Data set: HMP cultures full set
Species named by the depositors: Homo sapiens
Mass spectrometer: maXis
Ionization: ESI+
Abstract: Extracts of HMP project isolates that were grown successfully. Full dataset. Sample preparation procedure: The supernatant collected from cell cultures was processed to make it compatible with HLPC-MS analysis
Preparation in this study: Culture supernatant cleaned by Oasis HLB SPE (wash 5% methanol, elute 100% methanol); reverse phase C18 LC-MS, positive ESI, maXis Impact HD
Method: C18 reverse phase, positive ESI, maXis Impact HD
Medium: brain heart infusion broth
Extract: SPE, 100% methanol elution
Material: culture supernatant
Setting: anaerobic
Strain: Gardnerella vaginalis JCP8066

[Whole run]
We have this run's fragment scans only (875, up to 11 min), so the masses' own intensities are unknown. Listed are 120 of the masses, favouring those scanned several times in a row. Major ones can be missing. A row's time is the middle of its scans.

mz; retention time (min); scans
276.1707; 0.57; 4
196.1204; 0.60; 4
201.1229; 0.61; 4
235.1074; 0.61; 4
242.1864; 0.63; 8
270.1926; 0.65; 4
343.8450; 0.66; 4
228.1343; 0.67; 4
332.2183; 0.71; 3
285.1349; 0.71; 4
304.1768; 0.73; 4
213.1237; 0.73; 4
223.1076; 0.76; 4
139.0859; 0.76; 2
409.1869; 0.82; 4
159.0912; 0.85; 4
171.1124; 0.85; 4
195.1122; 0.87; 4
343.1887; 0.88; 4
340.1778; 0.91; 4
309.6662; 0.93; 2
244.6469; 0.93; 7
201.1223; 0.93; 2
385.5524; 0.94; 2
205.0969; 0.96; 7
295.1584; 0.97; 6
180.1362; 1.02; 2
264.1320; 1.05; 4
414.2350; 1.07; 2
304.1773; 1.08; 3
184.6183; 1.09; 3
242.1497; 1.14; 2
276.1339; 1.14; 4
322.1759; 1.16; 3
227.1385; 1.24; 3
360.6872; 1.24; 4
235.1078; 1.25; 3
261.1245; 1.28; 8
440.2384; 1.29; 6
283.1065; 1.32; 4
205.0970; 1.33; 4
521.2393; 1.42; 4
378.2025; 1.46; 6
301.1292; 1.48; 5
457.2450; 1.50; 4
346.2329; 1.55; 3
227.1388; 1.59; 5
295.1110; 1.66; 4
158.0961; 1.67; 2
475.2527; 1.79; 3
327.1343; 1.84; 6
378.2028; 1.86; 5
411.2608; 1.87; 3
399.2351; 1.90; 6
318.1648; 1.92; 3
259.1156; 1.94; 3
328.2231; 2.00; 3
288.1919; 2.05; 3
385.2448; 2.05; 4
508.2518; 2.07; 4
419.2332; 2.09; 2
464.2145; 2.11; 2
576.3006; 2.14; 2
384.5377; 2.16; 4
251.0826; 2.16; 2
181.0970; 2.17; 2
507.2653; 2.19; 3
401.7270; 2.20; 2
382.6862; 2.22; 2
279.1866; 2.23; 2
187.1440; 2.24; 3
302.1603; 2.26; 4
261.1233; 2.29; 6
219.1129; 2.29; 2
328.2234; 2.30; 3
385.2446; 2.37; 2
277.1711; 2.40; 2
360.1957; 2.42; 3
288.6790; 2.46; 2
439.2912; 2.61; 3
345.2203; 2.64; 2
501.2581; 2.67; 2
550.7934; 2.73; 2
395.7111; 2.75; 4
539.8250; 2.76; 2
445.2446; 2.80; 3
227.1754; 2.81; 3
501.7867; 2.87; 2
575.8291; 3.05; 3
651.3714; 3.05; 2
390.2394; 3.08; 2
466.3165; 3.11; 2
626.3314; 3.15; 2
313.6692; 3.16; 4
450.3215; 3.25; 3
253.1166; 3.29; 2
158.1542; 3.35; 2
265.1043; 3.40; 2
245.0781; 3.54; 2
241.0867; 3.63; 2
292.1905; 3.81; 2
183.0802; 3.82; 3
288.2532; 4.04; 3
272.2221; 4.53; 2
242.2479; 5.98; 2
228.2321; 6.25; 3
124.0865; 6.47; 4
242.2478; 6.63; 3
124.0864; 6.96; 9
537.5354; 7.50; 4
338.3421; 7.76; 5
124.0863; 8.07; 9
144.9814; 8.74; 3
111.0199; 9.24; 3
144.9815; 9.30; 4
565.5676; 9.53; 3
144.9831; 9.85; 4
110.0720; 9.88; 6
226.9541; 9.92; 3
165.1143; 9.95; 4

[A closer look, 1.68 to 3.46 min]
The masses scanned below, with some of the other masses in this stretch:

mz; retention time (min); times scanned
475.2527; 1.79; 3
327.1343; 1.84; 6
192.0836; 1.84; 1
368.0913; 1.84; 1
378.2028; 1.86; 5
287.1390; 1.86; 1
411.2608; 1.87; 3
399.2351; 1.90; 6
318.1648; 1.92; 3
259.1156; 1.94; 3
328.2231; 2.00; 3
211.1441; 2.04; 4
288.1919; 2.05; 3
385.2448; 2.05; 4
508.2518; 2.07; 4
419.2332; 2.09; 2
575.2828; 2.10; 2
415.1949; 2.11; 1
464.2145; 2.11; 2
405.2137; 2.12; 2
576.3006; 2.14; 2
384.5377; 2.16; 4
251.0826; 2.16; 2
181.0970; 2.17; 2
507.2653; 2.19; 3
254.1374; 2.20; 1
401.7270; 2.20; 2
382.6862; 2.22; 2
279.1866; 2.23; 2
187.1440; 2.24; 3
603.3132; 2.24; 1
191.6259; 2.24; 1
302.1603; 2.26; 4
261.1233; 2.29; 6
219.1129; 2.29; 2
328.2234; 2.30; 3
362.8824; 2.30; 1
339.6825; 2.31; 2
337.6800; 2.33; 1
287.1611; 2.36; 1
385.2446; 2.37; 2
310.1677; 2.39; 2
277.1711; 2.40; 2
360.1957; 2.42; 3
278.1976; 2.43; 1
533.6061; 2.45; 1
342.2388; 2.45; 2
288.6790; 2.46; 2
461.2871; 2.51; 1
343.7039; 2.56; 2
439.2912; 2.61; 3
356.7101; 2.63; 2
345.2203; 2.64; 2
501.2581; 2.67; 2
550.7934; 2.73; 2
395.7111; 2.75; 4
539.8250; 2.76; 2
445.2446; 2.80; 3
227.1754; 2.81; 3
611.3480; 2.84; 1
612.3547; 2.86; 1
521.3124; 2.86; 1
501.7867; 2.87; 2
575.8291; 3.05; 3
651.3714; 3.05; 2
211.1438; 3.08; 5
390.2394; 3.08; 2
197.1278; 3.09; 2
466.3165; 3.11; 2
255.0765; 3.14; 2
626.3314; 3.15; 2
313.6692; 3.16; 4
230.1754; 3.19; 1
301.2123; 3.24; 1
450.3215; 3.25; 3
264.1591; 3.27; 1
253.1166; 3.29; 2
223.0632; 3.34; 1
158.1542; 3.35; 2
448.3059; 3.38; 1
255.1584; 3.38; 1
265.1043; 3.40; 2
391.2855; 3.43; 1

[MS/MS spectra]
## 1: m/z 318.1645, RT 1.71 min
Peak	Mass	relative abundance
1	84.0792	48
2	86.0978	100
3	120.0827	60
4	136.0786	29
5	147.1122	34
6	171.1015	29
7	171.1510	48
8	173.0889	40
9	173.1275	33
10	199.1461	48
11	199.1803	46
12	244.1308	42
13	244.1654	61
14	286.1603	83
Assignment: Ion formula probably C13H24N3O6+. This scan alone may not settle the call.

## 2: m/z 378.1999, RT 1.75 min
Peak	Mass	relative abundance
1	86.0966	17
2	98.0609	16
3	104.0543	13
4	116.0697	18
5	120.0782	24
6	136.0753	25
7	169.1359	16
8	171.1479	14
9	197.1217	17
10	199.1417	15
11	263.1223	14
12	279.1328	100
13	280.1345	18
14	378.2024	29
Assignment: Ion C19H28N3O5+, likely [M+H]+ of C19H27N3O5; structure open. This scan alone may not settle the call.
Structure candidates for C19H27N3O5 [M+H]+, most likely first: 0.45 Val-Pro-Tyr, CC(C)C(N)C(=O)N1CCCC1C(=O)NC(Cc1ccc(O)cc1)C(=O)O; 0.55 not listed
Peak formulas, by exact mass: 86.0966: C5H12N+; 116.0697: C5H10NO2+; 136.0753: C8H10NO+; 171.1479: C9H19N2O+; 199.1417: C10H19N2O2+; 279.1328: C14H19N2O4+ (loss of C5H9NO); 378.2024: C19H28N3O5+ (precursor)

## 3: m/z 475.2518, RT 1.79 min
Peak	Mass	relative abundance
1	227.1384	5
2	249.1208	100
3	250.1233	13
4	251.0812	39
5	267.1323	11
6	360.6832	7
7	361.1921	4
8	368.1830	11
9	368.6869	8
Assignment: Ion formula C22H36N4NaO6+; adduct and structure open. This scan alone may not settle the call.

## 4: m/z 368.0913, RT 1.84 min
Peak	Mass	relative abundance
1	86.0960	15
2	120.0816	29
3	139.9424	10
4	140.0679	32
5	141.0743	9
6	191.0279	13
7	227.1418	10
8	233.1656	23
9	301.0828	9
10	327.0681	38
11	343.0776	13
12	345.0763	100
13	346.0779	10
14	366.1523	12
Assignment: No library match. No formula scored well. Fragments with one fitting formula: 86.0960 C5H12N+.

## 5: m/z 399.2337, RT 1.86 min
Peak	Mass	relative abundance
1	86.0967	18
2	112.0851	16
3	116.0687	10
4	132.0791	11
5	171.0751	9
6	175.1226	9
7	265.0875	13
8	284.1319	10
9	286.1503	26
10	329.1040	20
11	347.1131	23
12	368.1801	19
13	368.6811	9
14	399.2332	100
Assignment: Ion formula probably C17H31N6O5+. This scan alone may not settle the call.
Peak formulas, by exact mass: 86.0967: C5H12N+; 132.0791: C9H10N+; 171.0751: C7H11N2O3+; 175.1226: C11H15N2+; 286.1503: C11H20N5O4+; 399.2332: C17H31N6O5+ (precursor)

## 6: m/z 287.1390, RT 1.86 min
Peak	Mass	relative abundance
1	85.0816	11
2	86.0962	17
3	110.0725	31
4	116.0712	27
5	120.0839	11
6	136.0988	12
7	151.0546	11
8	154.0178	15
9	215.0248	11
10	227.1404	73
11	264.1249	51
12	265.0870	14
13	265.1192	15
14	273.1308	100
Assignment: Ion formula probably C16H19N2O3+. Some main peaks are unassigned, so the spectrum may be mixed.

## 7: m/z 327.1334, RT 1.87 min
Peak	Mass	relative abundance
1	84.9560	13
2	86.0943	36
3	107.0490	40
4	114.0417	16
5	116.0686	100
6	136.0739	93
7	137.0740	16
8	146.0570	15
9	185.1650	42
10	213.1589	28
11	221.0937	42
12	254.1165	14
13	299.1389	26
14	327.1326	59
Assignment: Ion formula C18H19N2O4+; adduct and structure open. This scan alone may not settle the call.

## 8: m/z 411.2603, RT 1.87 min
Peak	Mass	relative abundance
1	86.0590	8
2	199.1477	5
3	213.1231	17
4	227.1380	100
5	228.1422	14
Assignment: Ion C20H35N4O5+, likely [M+H]+ of C20H34N4O5; structure open.
Peak formulas, by exact mass: 86.0590: C4H8NO+; 199.1477: C15H19+; 213.1231: C10H17N2O3+; 227.1380: C11H19N2O3+

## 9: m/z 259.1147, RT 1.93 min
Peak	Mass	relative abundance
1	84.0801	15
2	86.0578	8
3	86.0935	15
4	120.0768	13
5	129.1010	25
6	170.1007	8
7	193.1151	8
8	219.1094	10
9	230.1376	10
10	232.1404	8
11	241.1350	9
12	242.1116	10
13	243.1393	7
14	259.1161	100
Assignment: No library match. No formula scored well. Fragments with one fitting formula: 84.0801 C5H10N+. Often a marker: 84.0801 (lysine or pipecolate immonium); isomers are possible.

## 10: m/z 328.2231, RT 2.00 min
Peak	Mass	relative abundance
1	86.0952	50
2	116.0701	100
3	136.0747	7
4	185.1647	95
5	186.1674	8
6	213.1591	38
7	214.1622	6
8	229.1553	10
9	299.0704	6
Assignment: Ion C16H30N3O4+, likely [M+H]+ of C16H29N3O4; structure open.
Structure candidates for C16H29N3O4 [M+H]+, most likely first: 0.10 Ile-Val-Pro, CCC(C)C(N)C(=O)NC(C(=O)N1CCCC1C(=O)O)C(C)C; 0.08 Val-Ile-Pro, CCC(C)C(NC(=O)C(N)C(C)C)C(=O)N1CCCC1C(=O)O; 0.06 Leu-Val-Pro, CC(C)CC(N)C(=O)NC(C(=O)N1CCCC1C(=O)O)C(C)C; 0.04 Val-Leu-Pro, CC(C)CC(NC(=O)C(N)C(C)C)C(=O)N1CCCC1C(=O)O; 0.72 not listed
Peak formulas, by exact mass: 86.0952: C5H12N+; 116.0701: C5H10NO2+; 136.0747: C8H10NO+; 185.1647: C10H21N2O+; 213.1591: C11H21N2O2+; 229.1553: C11H21N2O3+ (loss of C5H9NO)

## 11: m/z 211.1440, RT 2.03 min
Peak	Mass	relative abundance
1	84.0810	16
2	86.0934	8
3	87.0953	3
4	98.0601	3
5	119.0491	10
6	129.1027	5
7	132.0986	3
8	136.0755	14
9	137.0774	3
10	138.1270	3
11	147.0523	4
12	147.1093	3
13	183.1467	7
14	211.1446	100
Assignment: Ion C11H19N2O2+, likely [M+H]+ of C11H18N2O2; structure open.

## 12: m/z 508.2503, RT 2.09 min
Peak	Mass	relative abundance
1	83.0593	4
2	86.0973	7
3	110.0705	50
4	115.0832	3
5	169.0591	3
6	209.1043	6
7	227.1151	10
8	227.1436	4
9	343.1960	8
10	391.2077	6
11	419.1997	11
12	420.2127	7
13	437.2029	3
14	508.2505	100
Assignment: Ion C22H34N7O7+, likely [M+H]+ of C22H33N7O7; structure open. This scan alone may not settle the call.
Peak formulas, by exact mass: 83.0593: C4H7N2+; 86.0973: C5H12N+; 110.0705: C5H8N3+; 169.0591: C7H9N2O3+; 209.1043: C11H15NO3+•; 343.1960: C15H27N4O5+; 391.2077: C18H27N6O4+; 419.1997: C19H27N6O5+ (loss of C3H7NO2); 437.2029: C20H29N4O7+ (loss of C2H5N3); 508.2505: C22H34N7O7+ (precursor)

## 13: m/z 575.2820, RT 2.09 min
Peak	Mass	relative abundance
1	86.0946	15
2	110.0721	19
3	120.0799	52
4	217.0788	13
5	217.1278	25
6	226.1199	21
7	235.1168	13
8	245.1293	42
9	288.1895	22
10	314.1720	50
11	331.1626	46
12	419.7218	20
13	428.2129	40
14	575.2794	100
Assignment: Likely NC(=O)CCC(NC(=O)C1CCCN1C(=O)C1CCCN1C(=O)C(N)Cc1ccccc1)C(=O)NC(CO)C(=O)O or a close isomer (C27H38N6O8, [M+H]+).
Peak formulas, by exact mass: 217.0788: C6H11N5O4+•; 217.1278: C8H17N4O3+; 245.1293: C14H17N2O2+; 288.1895: C13H26N3O4+; 331.1626: C18H23N2O4+; 428.2129: C18H30N5O7+; 575.2794: C27H39N6O8+ (precursor)

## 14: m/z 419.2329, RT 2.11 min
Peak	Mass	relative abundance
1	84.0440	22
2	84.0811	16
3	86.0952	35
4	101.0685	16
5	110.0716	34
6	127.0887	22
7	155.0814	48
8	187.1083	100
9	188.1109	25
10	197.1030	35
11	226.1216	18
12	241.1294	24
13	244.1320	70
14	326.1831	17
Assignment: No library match. No formula scored well. Fragments with one fitting formula: 86.0952 C5H12N+, 84.0811 C5H10N+, 84.0440 C4H6NO+. Often a marker: 86.0952 (leucine or isoleucine immonium), 84.0811 (lysine or pipecolate immonium), 84.0440 (glutamate or glutamine fragment); isomers are possible.

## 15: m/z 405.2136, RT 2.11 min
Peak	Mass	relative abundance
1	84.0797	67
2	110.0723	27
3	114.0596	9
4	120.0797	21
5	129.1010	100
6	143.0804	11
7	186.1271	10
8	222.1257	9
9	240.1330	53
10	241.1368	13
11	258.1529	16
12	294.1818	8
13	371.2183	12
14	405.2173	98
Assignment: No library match. No formula scored well. Fragments with one fitting formula: 84.0797 C5H10N+. Often a marker: 84.0797 (lysine or pipecolate immonium); isomers are possible.

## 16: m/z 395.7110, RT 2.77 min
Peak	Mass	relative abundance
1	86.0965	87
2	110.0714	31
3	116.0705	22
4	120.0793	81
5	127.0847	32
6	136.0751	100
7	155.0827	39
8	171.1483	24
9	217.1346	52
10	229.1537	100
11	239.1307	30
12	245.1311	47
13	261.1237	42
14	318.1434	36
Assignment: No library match. No formula scored well. Fragments with one fitting formula: 116.0705 C5H10NO2+, 86.0965 C5H12N+. Often a marker: 86.0965 (leucine or isoleucine immonium); isomers are possible.

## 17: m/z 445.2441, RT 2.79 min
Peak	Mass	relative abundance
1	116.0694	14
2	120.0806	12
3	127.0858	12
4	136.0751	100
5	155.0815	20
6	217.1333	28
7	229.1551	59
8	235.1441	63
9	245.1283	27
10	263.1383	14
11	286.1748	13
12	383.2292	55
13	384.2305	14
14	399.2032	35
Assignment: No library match. No formula scored well. Neutral losses: C2H6O to 399.2032. Fragments with one fitting formula: 116.0694 C5H10NO2+.

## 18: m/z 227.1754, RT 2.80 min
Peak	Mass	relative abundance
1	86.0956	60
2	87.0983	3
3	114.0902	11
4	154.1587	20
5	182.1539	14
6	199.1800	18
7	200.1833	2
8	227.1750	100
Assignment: [M+H]+ of C12H22N2O2; a weak lead is Cyclo(L-leucyl-leucyl), CC(C)CC1NC(=O)C(CC(C)C)NC1=O or something close to it. Class: Carboxylic acids and derivatives.
Peak formulas, by exact mass: 86.0956: C5H12N+; 114.0902: C6H12NO+; 154.1587: C10H20N+ (loss of C2H3NO2); 182.1539: C11H20NO+ (loss of CH3NO); 199.1800: C11H23N2O+ (loss of CO); 227.1750: C12H23N2O2+ (precursor)

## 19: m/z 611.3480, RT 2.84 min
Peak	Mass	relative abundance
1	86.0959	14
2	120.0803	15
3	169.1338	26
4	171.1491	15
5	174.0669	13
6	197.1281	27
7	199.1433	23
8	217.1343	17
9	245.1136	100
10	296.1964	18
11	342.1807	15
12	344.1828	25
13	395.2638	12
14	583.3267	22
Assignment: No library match. No formula scored well. Fragments with one fitting formula: 169.1338 C9H17N2O+, 86.0959 C5H12N+.

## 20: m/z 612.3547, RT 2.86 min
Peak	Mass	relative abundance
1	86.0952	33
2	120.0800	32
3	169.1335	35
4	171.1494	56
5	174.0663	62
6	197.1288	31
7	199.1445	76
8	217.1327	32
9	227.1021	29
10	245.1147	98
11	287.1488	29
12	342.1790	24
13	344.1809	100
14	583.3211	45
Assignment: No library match. No formula scored well. Fragments with one fitting formula: 171.1494 C9H19N2O+, 86.0952 C5H12N+. Often a marker: 86.0952 (leucine or isoleucine immonium); isomers are possible.

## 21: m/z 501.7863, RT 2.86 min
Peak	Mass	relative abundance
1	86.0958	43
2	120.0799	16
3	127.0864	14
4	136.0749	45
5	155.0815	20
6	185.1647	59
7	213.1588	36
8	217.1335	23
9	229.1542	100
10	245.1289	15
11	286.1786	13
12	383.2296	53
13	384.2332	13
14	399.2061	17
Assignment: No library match. No formula scored well. Fragments with one fitting formula: 86.0958 C5H12N+. Often a marker: 86.0958 (leucine or isoleucine immonium); isomers are possible.

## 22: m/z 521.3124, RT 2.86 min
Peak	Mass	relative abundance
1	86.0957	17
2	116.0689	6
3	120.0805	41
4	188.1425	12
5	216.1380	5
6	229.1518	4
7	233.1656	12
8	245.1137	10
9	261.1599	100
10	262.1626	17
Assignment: Ion formula probably C30H41N4O4+.
Peak formulas, by exact mass: 86.0957: C5H12N+; 188.1425: C13H18N+; 216.1380: C14H18NO+; 233.1656: C14H21N2O+; 261.1599: C15H21N2O2+

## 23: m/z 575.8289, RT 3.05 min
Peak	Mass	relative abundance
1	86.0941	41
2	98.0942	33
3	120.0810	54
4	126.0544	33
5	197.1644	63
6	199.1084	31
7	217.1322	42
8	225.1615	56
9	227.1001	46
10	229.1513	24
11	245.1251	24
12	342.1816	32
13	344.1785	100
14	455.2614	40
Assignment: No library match. No formula scored well.

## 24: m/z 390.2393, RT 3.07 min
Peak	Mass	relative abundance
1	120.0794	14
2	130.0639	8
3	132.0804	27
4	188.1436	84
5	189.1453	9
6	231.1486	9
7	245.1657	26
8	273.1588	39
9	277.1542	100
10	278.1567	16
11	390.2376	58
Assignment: Ion formula probably C21H32N3O4+.
Peak formulas, by exact mass: 130.0639: C9H8N+; 132.0804: C9H10N+; 188.1436: C13H18N+; 231.1486: C14H19N2O+; 245.1657: C15H21N2O+; 273.1588: C16H21N2O2+; 277.1542: C15H21N2O3+; 390.2376: C21H32N3O4+ (precursor)

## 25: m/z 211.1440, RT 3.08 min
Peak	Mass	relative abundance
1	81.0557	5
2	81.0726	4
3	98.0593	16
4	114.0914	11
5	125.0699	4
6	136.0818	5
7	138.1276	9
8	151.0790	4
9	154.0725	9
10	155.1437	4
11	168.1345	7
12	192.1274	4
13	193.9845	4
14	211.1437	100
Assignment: [M+H]+ of C11H18N2O2; a weak lead is Cyclo(proline-leucine), CC(C)CC1NC(=O)C2CCCN2C1=O or something close to it.
Structure candidates for C11H18N2O2 [M+H]+, most likely first: 0.43 Cyclo(proline-leucine), CC(C)CC1NC(=O)C2CCCN2C1=O; 0.03 CCCCC1NC(=O)C2CCCN2C1=O; 0.54 not listed
Peak formulas, by exact mass: 98.0593: C5H8NO+; 114.0914: C6H12NO+ (loss of C5H7NO); 125.0699: C6H9N2O+ (loss of C5H10O); 138.1276: C9H16N+ (loss of C2H3NO2); 154.0725: C7H10N2O2+•; 211.1437: C11H19N2O2+ (precursor)

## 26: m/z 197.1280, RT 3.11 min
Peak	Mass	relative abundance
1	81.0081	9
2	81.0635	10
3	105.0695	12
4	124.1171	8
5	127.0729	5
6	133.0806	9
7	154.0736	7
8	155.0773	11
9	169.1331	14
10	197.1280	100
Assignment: Ion formula probably C10H17N2O2+.
Peak formulas, by exact mass: 81.0081: C3HN2O+; 105.0695: C8H9+ (loss of C2H8N2O2); 154.0736: C7H10N2O2+•; 169.1331: C9H17N2O+ (loss of CO); 197.1280: C10H17N2O2+ (precursor)

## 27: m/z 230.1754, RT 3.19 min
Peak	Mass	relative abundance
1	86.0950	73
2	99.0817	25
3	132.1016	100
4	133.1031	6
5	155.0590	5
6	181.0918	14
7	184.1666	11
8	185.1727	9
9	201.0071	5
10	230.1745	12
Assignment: Ion C12H24NO3+, likely [M+H]+ of C12H23NO3; structure open. This scan alone may not settle the call.
Peak formulas, by exact mass: 86.0950: C5H12N+; 132.1016: C6H14NO2+ (loss of C6H10O); 230.1745: C12H24NO3+ (precursor)

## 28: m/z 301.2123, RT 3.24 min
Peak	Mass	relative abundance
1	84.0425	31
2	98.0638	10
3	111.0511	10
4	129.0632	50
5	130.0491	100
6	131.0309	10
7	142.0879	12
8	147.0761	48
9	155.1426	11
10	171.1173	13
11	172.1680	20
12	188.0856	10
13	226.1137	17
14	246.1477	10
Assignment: Likely Gln-C10:0, CCCCCCCCCC(=O)NC(CCC(N)=O)C(=O)O or a close isomer (C15H28N2O4, [M+H]+).
Structure candidates for C15H28N2O4 [M+H]+, most likely first: 0.21 Gln-C10:0, CCCCCCCCCC(=O)NC(CCC(N)=O)C(=O)O; 0.79 not listed
Peak formulas, by exact mass: 130.0491: C5H8NO3+; 147.0761: C5H11N2O3+; 155.1426: C10H19O+; 171.1173: C13H15+; 172.1680: C10H22NO+

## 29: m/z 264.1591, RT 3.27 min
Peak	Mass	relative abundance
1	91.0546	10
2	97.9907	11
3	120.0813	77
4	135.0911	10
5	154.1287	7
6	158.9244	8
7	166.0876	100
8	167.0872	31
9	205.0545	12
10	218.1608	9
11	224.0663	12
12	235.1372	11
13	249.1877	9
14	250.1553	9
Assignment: Ion formula C15H22NO3+; adduct and structure open. This scan alone may not settle the call.

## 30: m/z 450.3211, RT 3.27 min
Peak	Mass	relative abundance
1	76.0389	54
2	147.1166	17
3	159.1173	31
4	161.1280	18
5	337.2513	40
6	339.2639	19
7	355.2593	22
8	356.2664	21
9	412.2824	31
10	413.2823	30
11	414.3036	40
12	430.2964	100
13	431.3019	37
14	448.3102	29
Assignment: Ion formula C26H44NO5+; adduct and structure open.

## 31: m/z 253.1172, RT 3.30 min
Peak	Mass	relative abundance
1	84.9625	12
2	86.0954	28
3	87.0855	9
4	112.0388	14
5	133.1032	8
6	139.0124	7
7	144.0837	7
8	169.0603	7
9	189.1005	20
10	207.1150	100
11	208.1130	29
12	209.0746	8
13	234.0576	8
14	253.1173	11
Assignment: Ion formula C12H17N2O4+; adduct and structure open. This scan alone may not settle the call.

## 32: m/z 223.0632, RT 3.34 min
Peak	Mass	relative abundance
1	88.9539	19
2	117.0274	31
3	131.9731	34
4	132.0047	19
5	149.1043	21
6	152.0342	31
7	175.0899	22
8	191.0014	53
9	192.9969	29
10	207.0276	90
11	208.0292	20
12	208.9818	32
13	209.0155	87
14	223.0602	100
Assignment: Reads as siloxane background ion. This scan alone may not settle the call.

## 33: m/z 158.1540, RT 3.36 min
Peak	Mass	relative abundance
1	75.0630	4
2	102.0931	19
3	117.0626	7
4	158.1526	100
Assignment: Ion formula C9H20NO+; adduct and structure open.

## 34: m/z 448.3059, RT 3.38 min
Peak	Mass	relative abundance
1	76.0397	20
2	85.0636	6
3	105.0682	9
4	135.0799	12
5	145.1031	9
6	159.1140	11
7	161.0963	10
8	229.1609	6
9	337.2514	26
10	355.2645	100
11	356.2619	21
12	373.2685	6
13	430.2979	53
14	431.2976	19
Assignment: Ion formula C26H42NO5+; adduct and structure open. This scan alone may not settle the call.
Peak formulas, by exact mass: 76.0397: C2H6NO2+; 85.0636: C5H9O+; 135.0799: C9H11O+; 161.0963: C11H13O+; 337.2514: C24H33O+; 355.2645: C24H35O2+ (loss of C2H7NO3)

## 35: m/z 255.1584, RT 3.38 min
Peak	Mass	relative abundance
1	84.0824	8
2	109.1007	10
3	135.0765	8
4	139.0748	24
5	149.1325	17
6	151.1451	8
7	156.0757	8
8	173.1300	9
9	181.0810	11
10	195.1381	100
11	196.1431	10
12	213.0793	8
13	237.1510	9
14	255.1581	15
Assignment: Ion formula C12H24NaO4+; adduct and structure open. This scan alone may not settle the call.
Peak formulas, by exact mass: 109.1007: C8H13+; 135.0765: C7H12NaO+; 139.0748: C8H11O2+; 149.1325: C11H17+; 195.1381: C12H19O2+; 255.1581: C12H24NaO4+ (precursor)

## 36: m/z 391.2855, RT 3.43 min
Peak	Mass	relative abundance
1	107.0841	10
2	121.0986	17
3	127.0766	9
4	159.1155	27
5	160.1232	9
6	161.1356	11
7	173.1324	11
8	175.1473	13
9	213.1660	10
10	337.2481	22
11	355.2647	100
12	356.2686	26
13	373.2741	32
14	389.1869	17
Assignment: Ion C24H39O4+, likely [M+H]+ of C24H38O4; structure open.

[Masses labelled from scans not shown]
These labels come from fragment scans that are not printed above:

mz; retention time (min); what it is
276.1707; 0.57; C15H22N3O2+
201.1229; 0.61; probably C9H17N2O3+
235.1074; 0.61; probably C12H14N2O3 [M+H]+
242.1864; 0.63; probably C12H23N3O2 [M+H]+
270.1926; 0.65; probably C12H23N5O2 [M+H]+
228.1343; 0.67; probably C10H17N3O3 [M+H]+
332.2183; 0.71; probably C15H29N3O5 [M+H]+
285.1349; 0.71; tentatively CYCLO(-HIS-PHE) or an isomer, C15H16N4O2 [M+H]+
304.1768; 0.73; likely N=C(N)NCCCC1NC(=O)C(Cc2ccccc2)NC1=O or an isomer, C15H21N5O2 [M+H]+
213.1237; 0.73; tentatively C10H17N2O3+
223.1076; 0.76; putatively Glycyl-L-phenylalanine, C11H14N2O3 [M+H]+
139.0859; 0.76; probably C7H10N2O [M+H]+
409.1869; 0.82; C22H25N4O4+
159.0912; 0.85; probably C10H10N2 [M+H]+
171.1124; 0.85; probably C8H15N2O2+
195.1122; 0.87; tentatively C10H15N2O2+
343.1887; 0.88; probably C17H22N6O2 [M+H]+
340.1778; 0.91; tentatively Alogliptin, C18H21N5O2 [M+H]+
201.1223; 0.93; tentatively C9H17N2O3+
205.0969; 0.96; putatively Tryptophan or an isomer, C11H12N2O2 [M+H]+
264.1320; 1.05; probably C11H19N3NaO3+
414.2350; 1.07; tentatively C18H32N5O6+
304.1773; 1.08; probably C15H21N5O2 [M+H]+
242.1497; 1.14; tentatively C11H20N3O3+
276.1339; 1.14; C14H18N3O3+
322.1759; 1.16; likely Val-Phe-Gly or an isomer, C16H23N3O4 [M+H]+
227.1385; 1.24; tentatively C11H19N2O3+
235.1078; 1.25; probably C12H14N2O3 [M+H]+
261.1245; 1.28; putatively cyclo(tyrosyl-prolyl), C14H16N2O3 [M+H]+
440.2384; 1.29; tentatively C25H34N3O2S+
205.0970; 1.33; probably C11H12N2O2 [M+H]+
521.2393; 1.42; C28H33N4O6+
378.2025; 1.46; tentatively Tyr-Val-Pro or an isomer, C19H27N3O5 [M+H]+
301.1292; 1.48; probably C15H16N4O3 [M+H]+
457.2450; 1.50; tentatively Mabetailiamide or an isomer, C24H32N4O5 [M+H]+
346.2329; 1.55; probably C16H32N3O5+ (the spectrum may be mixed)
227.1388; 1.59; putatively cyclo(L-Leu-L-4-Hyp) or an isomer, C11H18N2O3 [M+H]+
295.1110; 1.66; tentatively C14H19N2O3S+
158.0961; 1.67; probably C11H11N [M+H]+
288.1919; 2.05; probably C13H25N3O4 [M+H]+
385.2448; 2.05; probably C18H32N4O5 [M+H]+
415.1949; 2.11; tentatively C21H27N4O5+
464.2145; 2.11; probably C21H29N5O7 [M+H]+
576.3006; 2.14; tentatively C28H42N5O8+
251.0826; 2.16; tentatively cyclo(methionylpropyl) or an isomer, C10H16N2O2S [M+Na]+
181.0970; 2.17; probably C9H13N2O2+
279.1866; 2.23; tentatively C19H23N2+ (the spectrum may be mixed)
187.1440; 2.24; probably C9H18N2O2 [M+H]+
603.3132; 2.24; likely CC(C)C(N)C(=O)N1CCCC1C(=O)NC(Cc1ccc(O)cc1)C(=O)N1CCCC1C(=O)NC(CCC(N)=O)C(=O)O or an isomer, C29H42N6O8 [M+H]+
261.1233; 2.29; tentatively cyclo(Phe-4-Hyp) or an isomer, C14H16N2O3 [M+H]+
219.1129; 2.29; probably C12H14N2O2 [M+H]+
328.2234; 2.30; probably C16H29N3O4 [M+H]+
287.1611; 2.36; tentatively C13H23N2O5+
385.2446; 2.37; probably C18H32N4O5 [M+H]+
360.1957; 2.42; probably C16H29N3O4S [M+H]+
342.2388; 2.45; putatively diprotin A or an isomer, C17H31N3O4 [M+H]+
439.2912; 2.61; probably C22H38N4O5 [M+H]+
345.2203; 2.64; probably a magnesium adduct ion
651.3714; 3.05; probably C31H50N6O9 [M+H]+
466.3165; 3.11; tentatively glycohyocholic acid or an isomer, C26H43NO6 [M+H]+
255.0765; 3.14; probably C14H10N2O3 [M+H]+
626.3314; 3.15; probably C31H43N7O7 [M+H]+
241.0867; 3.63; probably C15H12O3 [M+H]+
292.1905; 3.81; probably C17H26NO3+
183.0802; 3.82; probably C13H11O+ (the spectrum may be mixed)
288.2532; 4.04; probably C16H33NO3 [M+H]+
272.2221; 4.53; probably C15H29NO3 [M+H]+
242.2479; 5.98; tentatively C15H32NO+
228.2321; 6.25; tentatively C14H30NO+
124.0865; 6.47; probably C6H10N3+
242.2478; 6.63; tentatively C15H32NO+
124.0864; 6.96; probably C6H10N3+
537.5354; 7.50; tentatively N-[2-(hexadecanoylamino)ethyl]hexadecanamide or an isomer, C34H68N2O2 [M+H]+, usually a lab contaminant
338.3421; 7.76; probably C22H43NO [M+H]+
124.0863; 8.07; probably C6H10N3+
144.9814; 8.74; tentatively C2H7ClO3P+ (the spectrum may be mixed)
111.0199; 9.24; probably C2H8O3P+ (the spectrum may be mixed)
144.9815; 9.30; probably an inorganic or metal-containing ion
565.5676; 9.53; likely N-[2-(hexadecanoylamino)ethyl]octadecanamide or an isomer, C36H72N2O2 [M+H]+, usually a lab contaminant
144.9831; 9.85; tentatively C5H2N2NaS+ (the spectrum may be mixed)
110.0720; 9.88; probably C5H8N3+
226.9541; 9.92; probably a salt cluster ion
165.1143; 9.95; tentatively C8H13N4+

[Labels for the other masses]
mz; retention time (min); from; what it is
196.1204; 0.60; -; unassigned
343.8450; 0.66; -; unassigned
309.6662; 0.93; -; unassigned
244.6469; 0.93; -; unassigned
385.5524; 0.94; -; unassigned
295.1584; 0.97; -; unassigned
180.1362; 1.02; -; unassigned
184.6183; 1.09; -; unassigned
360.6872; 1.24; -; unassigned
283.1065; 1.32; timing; probably [M+Na]+ of the molecule that gives 261.1245 (putatively cyclo(tyrosyl-prolyl))
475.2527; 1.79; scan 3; probably C22H36N4NaO6+
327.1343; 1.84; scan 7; probably C18H19N2O4+
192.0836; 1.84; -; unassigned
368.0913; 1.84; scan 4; unassigned
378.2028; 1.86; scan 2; probably C19H27N3O5 [M+H]+
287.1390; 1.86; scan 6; tentatively C16H19N2O3+ (the spectrum may be mixed)
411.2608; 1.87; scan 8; probably C20H34N4O5 [M+H]+
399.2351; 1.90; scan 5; tentatively C17H31N6O5+
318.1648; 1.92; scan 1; tentatively C13H24N3O6+
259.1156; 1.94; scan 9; unassigned
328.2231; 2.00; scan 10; probably C16H29N3O4 [M+H]+
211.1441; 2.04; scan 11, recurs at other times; probably C11H18N2O2 [M+H]+ (perhaps background, or a peak's tail)
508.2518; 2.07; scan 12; probably C22H33N7O7 [M+H]+
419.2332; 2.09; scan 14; unassigned
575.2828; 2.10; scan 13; likely NC(=O)CCC(NC(=O)C1CCCN1C(=O)C1CCCN1C(=O)C(N)Cc1ccccc1)C(=O)NC(CO)C(=O)O or an isomer, C27H38N6O8 [M+H]+
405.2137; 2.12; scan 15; unassigned
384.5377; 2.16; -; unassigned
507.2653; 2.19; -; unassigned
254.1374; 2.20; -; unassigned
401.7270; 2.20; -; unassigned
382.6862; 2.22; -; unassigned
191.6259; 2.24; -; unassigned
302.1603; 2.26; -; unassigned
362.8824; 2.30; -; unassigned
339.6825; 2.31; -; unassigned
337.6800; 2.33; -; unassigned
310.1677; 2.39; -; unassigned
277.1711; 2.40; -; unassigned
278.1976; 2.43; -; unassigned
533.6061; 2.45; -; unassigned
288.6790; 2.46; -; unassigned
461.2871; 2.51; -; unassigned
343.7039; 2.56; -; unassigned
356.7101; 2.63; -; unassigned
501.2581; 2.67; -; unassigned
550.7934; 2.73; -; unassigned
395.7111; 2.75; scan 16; unassigned
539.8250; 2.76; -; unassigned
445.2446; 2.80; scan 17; unassigned
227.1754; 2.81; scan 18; tentatively Cyclo(L-leucyl-leucyl) or an isomer, C12H22N2O2 [M+H]+
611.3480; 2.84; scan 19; unassigned
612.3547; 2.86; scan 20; unassigned
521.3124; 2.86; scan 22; tentatively C30H41N4O4+
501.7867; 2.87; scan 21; unassigned
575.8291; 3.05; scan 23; unassigned
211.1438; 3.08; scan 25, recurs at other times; tentatively Cyclo(proline-leucine) or an isomer, C11H18N2O2 [M+H]+ (perhaps background, or a peak's tail)
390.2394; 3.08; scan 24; tentatively C21H32N3O4+
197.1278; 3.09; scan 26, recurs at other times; tentatively C10H17N2O2+ (perhaps background, or a peak's tail)
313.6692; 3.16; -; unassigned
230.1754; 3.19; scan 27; probably C12H23NO3 [M+H]+
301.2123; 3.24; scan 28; likely Gln-C10:0 or an isomer, C15H28N2O4 [M+H]+
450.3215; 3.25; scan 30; probably C26H44NO5+
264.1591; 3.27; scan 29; probably C15H22NO3+
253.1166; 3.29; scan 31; probably C12H17N2O4+
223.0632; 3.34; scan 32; probably a siloxane background ion
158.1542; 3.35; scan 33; probably C9H20NO+
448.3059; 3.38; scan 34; probably C26H42NO5+
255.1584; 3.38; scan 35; probably C12H24NaO4+
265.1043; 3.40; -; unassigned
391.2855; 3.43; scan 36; probably C24H38O4 [M+H]+
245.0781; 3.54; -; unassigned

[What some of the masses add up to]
- At 1.28 min, 2 masses probably come from one molecule, putatively cyclo(tyrosyl-prolyl) (C14H16N2O3): 261.1245 [M+H]+ and 283.1065 [M+Na]+.